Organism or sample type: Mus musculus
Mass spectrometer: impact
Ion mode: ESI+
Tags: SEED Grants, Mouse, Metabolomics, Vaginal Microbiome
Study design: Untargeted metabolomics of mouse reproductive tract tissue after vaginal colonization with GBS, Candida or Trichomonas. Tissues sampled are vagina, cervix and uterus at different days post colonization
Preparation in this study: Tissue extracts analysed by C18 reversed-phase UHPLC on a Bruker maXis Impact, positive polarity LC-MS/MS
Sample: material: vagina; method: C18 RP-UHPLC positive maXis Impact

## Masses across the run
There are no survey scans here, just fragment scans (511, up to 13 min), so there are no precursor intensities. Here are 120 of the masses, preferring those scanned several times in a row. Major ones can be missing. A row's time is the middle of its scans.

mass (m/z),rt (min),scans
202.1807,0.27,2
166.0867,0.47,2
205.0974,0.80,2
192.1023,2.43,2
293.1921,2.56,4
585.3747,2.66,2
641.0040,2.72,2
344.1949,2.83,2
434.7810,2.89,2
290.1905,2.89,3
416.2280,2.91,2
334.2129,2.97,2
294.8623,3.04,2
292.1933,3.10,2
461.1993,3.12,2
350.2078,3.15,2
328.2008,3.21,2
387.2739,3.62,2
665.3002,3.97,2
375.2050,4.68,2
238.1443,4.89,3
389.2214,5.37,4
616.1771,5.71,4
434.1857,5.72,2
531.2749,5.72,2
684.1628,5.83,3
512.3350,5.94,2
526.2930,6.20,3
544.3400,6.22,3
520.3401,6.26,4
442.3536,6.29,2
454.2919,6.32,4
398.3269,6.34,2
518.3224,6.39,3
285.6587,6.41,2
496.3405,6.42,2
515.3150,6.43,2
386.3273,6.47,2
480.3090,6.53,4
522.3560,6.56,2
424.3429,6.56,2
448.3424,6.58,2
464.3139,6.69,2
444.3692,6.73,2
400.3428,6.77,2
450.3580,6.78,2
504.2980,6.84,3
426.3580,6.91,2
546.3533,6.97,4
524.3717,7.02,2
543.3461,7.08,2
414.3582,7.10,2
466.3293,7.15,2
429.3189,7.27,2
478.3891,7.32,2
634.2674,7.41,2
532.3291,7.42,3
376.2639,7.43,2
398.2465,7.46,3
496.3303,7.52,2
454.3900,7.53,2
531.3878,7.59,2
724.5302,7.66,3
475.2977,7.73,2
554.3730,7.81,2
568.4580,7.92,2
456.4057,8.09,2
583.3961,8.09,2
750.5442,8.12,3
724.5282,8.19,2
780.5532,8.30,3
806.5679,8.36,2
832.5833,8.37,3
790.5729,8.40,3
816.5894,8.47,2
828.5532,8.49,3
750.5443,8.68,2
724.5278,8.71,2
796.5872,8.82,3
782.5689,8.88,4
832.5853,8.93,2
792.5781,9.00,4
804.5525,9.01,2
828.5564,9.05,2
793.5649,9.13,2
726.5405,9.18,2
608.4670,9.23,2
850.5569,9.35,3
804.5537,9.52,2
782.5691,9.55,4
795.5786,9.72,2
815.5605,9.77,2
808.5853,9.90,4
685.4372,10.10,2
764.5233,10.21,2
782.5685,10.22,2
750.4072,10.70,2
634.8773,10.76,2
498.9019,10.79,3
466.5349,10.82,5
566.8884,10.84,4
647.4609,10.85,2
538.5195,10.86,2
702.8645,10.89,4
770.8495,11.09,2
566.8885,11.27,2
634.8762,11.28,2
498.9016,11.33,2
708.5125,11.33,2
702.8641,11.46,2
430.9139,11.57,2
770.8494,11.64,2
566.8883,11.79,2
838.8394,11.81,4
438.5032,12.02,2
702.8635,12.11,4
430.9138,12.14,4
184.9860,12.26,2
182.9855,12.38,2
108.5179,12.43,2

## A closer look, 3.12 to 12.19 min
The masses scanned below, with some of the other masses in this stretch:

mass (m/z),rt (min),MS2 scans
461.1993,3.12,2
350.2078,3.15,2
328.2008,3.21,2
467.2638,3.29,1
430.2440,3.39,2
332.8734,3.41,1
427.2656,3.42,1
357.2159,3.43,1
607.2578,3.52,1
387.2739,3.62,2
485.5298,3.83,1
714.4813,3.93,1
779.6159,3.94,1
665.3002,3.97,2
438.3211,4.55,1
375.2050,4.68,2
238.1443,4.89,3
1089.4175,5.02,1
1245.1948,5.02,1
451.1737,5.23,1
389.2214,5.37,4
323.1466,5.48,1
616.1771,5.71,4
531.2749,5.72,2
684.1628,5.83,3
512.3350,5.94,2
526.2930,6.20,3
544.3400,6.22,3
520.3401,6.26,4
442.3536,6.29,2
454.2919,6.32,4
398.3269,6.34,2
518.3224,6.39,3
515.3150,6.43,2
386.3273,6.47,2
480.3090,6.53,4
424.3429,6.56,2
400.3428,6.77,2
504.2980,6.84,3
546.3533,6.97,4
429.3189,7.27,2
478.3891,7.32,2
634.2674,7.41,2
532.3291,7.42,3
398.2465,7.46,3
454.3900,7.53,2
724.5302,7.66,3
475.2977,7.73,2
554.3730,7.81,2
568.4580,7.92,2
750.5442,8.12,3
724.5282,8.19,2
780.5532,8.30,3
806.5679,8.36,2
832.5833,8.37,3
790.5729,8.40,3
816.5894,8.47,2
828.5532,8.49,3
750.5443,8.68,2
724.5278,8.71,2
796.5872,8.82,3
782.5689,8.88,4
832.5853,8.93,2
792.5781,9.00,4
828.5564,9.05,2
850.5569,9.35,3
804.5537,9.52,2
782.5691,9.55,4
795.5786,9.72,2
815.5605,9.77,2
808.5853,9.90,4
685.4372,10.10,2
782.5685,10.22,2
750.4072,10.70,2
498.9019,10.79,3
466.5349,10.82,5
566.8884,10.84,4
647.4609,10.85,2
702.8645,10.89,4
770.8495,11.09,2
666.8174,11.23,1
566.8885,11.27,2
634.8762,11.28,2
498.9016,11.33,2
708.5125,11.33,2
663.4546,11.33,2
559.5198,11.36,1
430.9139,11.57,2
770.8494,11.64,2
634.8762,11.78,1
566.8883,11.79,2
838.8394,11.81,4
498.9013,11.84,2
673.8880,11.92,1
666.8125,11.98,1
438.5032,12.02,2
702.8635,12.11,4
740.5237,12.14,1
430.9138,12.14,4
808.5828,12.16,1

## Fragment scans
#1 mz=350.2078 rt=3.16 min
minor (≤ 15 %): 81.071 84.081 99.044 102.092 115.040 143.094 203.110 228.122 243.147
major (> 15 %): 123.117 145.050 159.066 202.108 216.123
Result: Likely formula C18H27N3O4 ([M+H]+, ion C18H28N3O4+). A better scan would help confirm this.
Candidates for C18H27N3O4 [M+H]+, with the chance of each:
  Leu-Ala-Phe, CC(C)CC(N)C(=O)NC(C)C(=O)NC(Cc1ccccc1)C(=O)O, p=0.06
  Phe-Ala-Ile, CCC(C)C(NC(=O)C(C)NC(=O)C(N)Cc1ccccc1)C(=O)O, p=0.06
  Phe-Ile-Ala, CCC(C)C(NC(=O)C(N)Cc1ccccc1)C(=O)NC(C)C(=O)O, p=0.04
  Ala-Phe-Leu, CC(C)CC(NC(=O)C(Cc1ccccc1)NC(=O)C(C)N)C(=O)O, p=0.04
  Phe-Leu-Ala, CC(C)CC(NC(=O)C(N)Cc1ccccc1)C(=O)NC(C)C(=O)O, p=0.04
  something else, p=0.76
Assigned peaks:
  81.071 C6H9+
  84.081 C5H10N+
  99.044 C5H7O2+
  102.092 C5H12NO+
  115.040 C5H7O3+
  123.117 C9H15+
  145.050 C6H9O4+
  159.066 C7H11O4+
  202.108 C9H16NO4+
  216.123 C10H18NO4+

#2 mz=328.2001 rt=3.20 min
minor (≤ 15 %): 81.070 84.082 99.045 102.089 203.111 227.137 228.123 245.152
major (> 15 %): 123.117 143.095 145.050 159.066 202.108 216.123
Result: Fragments with one fitting formula: 123.117 C9H15+, 99.045 C5H7O2+, 84.082 C5H10N+, 81.070 C6H9+.

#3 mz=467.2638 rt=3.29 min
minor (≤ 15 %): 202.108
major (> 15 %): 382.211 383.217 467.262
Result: Likely formula C24H36N4O4 ([M+Na]+, ion C24H36N4NaO4+).
Candidates for C24H36N4O4 [M+Na]+, with the chance of each:
  CC(C)NC(=O)N1CCC(CC(=O)O)C(CCN2CC3CC(C2)c2cccc(=O)n2C3)C1, p=0.14
  CCCNC(=O)N(C)CC1Oc2ncc(C3=CCCC3)cc2C(=O)N(C(C)CO)CC1C, p=0.06
  something else, p=0.80
Assigned peaks:
  202.108 C9H16NO4+
  382.211 C20H29N3NaO3+ (loss of C4H7NO)
  467.262 C24H36N4NaO4+ (precursor)

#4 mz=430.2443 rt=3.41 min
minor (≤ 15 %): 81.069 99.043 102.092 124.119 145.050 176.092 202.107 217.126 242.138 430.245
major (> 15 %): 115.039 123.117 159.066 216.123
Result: Likely COC(=O)CCC(=O)OCCN1C(C)(C)CC(OC(=O)CCC(=O)OC)CC1(C)C (C21H35NO8, [M+H]+).
Candidates for C21H35NO8 [M+H]+, with the chance of each:
  COC(=O)CCC(=O)OCCN1C(C)(C)CC(OC(=O)CCC(=O)OC)CC1(C)C, p=0.78
  something else, p=0.22
Assigned peaks:
  81.069 C6H9+
  102.092 C5H12NO+
  115.039 C5H7O3+
  123.117 C9H15+
  145.050 C6H9O4+
  159.066 C7H11O4+
  176.092 C7H14NO4+
  202.107 C9H16NO4+
  216.123 C10H18NO4+
  430.245 C21H36NO8+ (precursor)

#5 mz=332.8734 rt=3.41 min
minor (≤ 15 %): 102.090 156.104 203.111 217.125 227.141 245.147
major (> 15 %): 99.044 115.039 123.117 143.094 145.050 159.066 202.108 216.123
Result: Fragments with one fitting formula: 123.117 C9H15+, 115.039 C5H7O3+.

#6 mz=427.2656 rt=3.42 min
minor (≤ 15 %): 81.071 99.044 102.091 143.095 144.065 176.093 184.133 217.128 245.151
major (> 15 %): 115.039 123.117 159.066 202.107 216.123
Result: Tentative formulas, best first: C18H39N2O9+, score 0.20. Fragments with one fitting formula: 159.066 C7H11O4+, 144.065 C6H10NO3+, 123.117 C9H15+, 115.039 C5H7O3+, 99.044 C5H7O2+.

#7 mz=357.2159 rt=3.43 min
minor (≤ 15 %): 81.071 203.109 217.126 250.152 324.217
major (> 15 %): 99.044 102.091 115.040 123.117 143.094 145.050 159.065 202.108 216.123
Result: Probably not a sample metabolite as such: magnesium adduct ion, MgC17H34N2O2Cl+.

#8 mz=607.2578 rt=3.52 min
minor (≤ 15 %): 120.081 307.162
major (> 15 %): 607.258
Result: Ion formula probably C30H38F3N4O4S+. A better scan would help confirm this.
Candidates for C30H37F3N4O4S [M+H]+, with the chance of each:
  C=CS(=O)(=O)NCC1CCN(C(=O)c2ccc(C(CC3CCCNC3)C(=O)NCc3ccc(C(F)(F)F)cc3)cc2)C1, p=0.14
  something else, p=0.86
Assigned peaks:
  120.081 C8H10N+
  607.258 C30H38F3N4O4S+ (precursor)

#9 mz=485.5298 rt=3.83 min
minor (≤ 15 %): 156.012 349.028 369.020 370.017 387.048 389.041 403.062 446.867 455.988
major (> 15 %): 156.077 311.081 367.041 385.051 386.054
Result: Reads as inorganic or metal-containing ion. A better scan would help confirm this.

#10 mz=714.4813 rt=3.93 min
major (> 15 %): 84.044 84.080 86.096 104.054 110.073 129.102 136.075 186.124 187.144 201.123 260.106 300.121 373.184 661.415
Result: Fragments with one fitting formula: 86.096 C5H12N+, 84.080 C5H10N+, 84.044 C4H6NO+.

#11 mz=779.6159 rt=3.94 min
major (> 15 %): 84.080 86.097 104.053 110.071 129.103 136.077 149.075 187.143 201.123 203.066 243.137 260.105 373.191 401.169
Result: Fragments with one fitting formula: 129.103 C6H13N2O+, 110.071 C5H8N3+, 86.097 C5H12N+.

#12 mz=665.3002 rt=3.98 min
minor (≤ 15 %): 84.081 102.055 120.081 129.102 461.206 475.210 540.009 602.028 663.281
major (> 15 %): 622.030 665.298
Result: Fragments with one fitting formula: 129.102 C6H13N2O+, 120.081 C8H10N+, 102.055 C4H8NO2+, 84.081 C5H10N+.

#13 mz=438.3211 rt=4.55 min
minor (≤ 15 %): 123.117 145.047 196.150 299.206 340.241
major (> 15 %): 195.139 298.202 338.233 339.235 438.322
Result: Tentative formulas, best first: C25H44NO5+, score 0.34. Fragments with one fitting formula: 123.117 C9H15+.

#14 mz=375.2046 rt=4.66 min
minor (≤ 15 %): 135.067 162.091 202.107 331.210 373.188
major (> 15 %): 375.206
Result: Ion formula C22H28N2NaO2+; adduct and structure open. Another ion of the same compound would help confirm this.

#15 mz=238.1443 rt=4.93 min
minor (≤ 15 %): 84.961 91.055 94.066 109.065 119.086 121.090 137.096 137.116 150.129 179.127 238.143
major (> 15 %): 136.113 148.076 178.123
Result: Likely formula C13H19NO3 ([M+H]+, ion C13H20NO3+).
Assigned peaks:
  109.065 C7H9O+
  119.086 C9H11+
  136.113 C9H14N+
  137.096 C9H13O+
  148.076 C9H10NO+ (loss of C4H10O2)
  178.123 C11H16NO+ (loss of C2H4O2)
  238.143 C13H20NO3+ (precursor)

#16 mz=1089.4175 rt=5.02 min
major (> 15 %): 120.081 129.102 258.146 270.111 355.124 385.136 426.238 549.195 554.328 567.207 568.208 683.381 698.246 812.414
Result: Fragments with one fitting formula: 120.081 C8H10N+.

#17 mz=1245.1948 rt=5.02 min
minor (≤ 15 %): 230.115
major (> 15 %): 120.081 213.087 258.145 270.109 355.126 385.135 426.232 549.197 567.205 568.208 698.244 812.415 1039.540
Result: Fragments with one fitting formula: 120.081 C8H10N+.

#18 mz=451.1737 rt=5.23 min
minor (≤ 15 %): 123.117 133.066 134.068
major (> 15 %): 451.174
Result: Ion formula C24H28NaO7+; adduct and structure open. Another ion of the same compound would help confirm this.

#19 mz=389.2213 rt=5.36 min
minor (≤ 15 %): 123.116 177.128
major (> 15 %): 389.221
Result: Ion formula probably C21H25N8+. A better scan would help confirm this.

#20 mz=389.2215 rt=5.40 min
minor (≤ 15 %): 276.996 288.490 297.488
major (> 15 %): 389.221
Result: Ion formula probably C23H30N2NaO2+. A better scan would help confirm this.

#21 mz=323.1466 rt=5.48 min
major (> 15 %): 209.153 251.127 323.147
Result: Ion formula probably C15H24NaO6+.
Candidates for C15H24O6 [M+Na]+, with the chance of each:
  2-[2-(2-prop-2-enoyloxypropoxy)propoxy]propyl prop-2-enoate, C=CC(=O)OCC(C)OCC(C)OCC(C)OC(=O)C=C, p=0.14
  something else, p=0.86
Assigned peaks:
  251.127 C12H20NaO4+ (loss of C3H4O2)
  323.147 C15H24NaO6+ (precursor)

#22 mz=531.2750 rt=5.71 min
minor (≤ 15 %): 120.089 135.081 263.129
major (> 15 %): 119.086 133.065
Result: Tentative formulas, best first: C25H43N2O8S+, score 0.15. Fragments with one fitting formula: 135.081 C9H11O+, 119.086 C9H11+.

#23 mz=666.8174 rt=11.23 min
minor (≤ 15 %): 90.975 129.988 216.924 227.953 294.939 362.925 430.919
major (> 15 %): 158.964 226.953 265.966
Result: Reads as inorganic or metal-containing ion.

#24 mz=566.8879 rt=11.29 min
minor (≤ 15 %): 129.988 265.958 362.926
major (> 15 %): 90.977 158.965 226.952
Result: Reads as salt cluster ion.

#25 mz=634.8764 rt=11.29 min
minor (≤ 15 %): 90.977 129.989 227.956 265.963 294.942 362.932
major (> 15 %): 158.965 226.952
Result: Reads as salt cluster ion.

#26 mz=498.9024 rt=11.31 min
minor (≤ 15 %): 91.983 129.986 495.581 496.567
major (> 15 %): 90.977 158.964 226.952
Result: Reads as salt cluster ion.

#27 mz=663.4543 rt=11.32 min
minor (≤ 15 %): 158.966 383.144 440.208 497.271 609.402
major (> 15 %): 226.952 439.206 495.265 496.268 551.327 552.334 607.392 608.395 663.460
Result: Ion formula C42H64O4P+; adduct and structure open. A better scan would help confirm this.

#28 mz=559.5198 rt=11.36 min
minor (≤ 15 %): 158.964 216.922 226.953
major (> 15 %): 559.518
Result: Reads as inorganic or metal-containing ion.

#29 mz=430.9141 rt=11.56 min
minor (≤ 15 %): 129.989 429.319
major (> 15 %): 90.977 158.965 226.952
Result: Reads as salt cluster ion.

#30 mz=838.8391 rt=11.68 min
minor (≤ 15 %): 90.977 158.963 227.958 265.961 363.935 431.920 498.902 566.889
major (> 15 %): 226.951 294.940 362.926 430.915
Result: Reads as salt cluster ion.

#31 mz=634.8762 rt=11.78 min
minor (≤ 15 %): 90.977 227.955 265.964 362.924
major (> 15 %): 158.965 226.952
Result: Reads as salt cluster ion.

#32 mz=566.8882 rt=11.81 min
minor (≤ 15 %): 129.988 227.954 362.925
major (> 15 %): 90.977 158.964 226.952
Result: Reads as salt cluster ion.

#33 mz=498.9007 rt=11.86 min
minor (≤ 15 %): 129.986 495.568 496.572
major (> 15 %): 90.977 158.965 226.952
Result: Reads as salt cluster ion.

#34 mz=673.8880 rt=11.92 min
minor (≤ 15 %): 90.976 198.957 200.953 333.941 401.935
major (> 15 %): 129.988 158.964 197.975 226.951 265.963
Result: Reads as inorganic or metal-containing ion.

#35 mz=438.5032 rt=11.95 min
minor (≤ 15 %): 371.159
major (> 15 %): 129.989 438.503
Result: Ion formula probably C30H64N+. A better scan would help confirm this.

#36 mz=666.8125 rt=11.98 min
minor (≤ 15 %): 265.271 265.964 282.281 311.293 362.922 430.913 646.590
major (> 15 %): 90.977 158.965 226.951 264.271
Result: Reads as inorganic or metal-containing ion.

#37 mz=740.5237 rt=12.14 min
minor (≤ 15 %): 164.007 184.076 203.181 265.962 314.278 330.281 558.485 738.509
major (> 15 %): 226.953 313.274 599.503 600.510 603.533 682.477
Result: Ion formula C41H75NO8P+; adduct and structure open.

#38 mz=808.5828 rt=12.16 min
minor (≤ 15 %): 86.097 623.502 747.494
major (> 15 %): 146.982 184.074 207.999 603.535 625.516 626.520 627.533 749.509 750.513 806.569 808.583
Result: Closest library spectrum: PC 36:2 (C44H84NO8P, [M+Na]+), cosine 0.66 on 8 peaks; too weak to name it. Neutral losses: C3H9N to 749.509. Fragments with one fitting formula: 86.097 C5H12N+.

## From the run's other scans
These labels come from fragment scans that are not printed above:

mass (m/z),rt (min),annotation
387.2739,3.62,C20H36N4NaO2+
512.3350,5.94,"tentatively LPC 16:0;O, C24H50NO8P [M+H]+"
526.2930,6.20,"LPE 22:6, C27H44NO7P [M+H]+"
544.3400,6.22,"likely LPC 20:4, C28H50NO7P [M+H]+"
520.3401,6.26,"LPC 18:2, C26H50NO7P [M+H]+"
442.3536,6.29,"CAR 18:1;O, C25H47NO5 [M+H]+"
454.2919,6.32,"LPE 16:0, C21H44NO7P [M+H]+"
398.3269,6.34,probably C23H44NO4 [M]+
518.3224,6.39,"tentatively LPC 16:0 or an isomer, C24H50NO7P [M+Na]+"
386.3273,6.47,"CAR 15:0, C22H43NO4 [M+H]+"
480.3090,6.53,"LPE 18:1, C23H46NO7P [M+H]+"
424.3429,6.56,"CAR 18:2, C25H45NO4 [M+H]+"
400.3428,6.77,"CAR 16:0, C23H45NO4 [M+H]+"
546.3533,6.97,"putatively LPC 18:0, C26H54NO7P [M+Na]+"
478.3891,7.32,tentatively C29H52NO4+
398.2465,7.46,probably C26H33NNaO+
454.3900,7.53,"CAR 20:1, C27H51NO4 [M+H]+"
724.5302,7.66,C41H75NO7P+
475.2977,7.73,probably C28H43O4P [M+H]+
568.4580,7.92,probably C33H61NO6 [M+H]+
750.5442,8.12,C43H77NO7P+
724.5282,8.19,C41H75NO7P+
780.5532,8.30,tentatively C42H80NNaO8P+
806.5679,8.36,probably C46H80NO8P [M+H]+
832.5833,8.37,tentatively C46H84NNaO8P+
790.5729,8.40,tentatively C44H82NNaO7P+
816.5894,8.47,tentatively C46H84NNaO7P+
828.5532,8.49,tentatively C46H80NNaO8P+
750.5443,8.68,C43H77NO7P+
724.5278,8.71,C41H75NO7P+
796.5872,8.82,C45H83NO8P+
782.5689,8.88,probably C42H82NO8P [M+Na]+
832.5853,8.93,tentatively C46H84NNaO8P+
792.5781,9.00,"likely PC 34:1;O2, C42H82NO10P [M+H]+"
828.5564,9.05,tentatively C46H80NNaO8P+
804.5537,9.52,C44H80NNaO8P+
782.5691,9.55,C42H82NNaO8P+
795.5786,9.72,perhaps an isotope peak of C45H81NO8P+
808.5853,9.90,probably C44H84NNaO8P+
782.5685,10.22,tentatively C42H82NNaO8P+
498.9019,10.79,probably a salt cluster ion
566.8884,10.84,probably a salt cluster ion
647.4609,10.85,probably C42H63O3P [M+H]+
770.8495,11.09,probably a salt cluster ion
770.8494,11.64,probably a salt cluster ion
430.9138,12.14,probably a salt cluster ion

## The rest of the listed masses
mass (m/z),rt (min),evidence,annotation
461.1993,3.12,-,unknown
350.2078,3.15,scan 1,probably C18H27N3O4 [M+H]+
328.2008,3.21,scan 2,unknown
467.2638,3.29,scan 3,probably C24H36N4O4 [M+Na]+
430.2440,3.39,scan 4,"likely COC(=O)CCC(=O)OCCN1C(C)(C)CC(OC(=O)CCC(=O)OC)CC1(C)C, C21H35NO8 [M+H]+, usually a lab contaminant"
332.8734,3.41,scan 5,unknown
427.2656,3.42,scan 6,unknown
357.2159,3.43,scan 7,probably a magnesium adduct ion
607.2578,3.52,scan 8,tentatively C30H38F3N4O4S+
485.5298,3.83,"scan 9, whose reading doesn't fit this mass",unknown
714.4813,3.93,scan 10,unknown
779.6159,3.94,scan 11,unknown
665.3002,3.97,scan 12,unknown
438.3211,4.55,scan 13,unknown
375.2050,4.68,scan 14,probably C22H28N2NaO2+
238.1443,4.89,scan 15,probably C13H19NO3 [M+H]+
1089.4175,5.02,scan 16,unknown
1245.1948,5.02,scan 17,unknown
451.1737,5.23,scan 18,probably C24H28NaO7+
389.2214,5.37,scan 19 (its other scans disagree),tentatively C21H25N8+
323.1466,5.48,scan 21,tentatively C15H24NaO6+
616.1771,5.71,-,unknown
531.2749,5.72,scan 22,unknown
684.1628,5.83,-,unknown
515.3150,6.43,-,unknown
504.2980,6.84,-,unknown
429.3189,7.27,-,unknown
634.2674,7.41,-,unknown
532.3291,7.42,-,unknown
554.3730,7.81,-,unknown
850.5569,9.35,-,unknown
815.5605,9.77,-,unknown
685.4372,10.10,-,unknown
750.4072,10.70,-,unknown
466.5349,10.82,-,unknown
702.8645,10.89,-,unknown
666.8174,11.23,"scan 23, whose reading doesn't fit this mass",unknown
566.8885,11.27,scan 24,probably a salt cluster ion
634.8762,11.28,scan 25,probably a salt cluster ion
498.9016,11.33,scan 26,probably a salt cluster ion
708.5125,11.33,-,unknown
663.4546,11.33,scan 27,probably C42H64O4P+
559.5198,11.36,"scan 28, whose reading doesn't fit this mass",unknown
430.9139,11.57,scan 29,probably a salt cluster ion
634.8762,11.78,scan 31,probably a salt cluster ion
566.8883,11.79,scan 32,probably a salt cluster ion
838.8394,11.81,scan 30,probably a salt cluster ion
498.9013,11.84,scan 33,probably a salt cluster ion
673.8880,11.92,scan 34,probably an inorganic or metal-containing ion
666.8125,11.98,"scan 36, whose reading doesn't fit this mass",unknown
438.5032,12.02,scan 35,tentatively C30H64N+
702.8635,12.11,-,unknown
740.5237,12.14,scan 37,probably C41H75NO8P+
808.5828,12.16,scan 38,unknown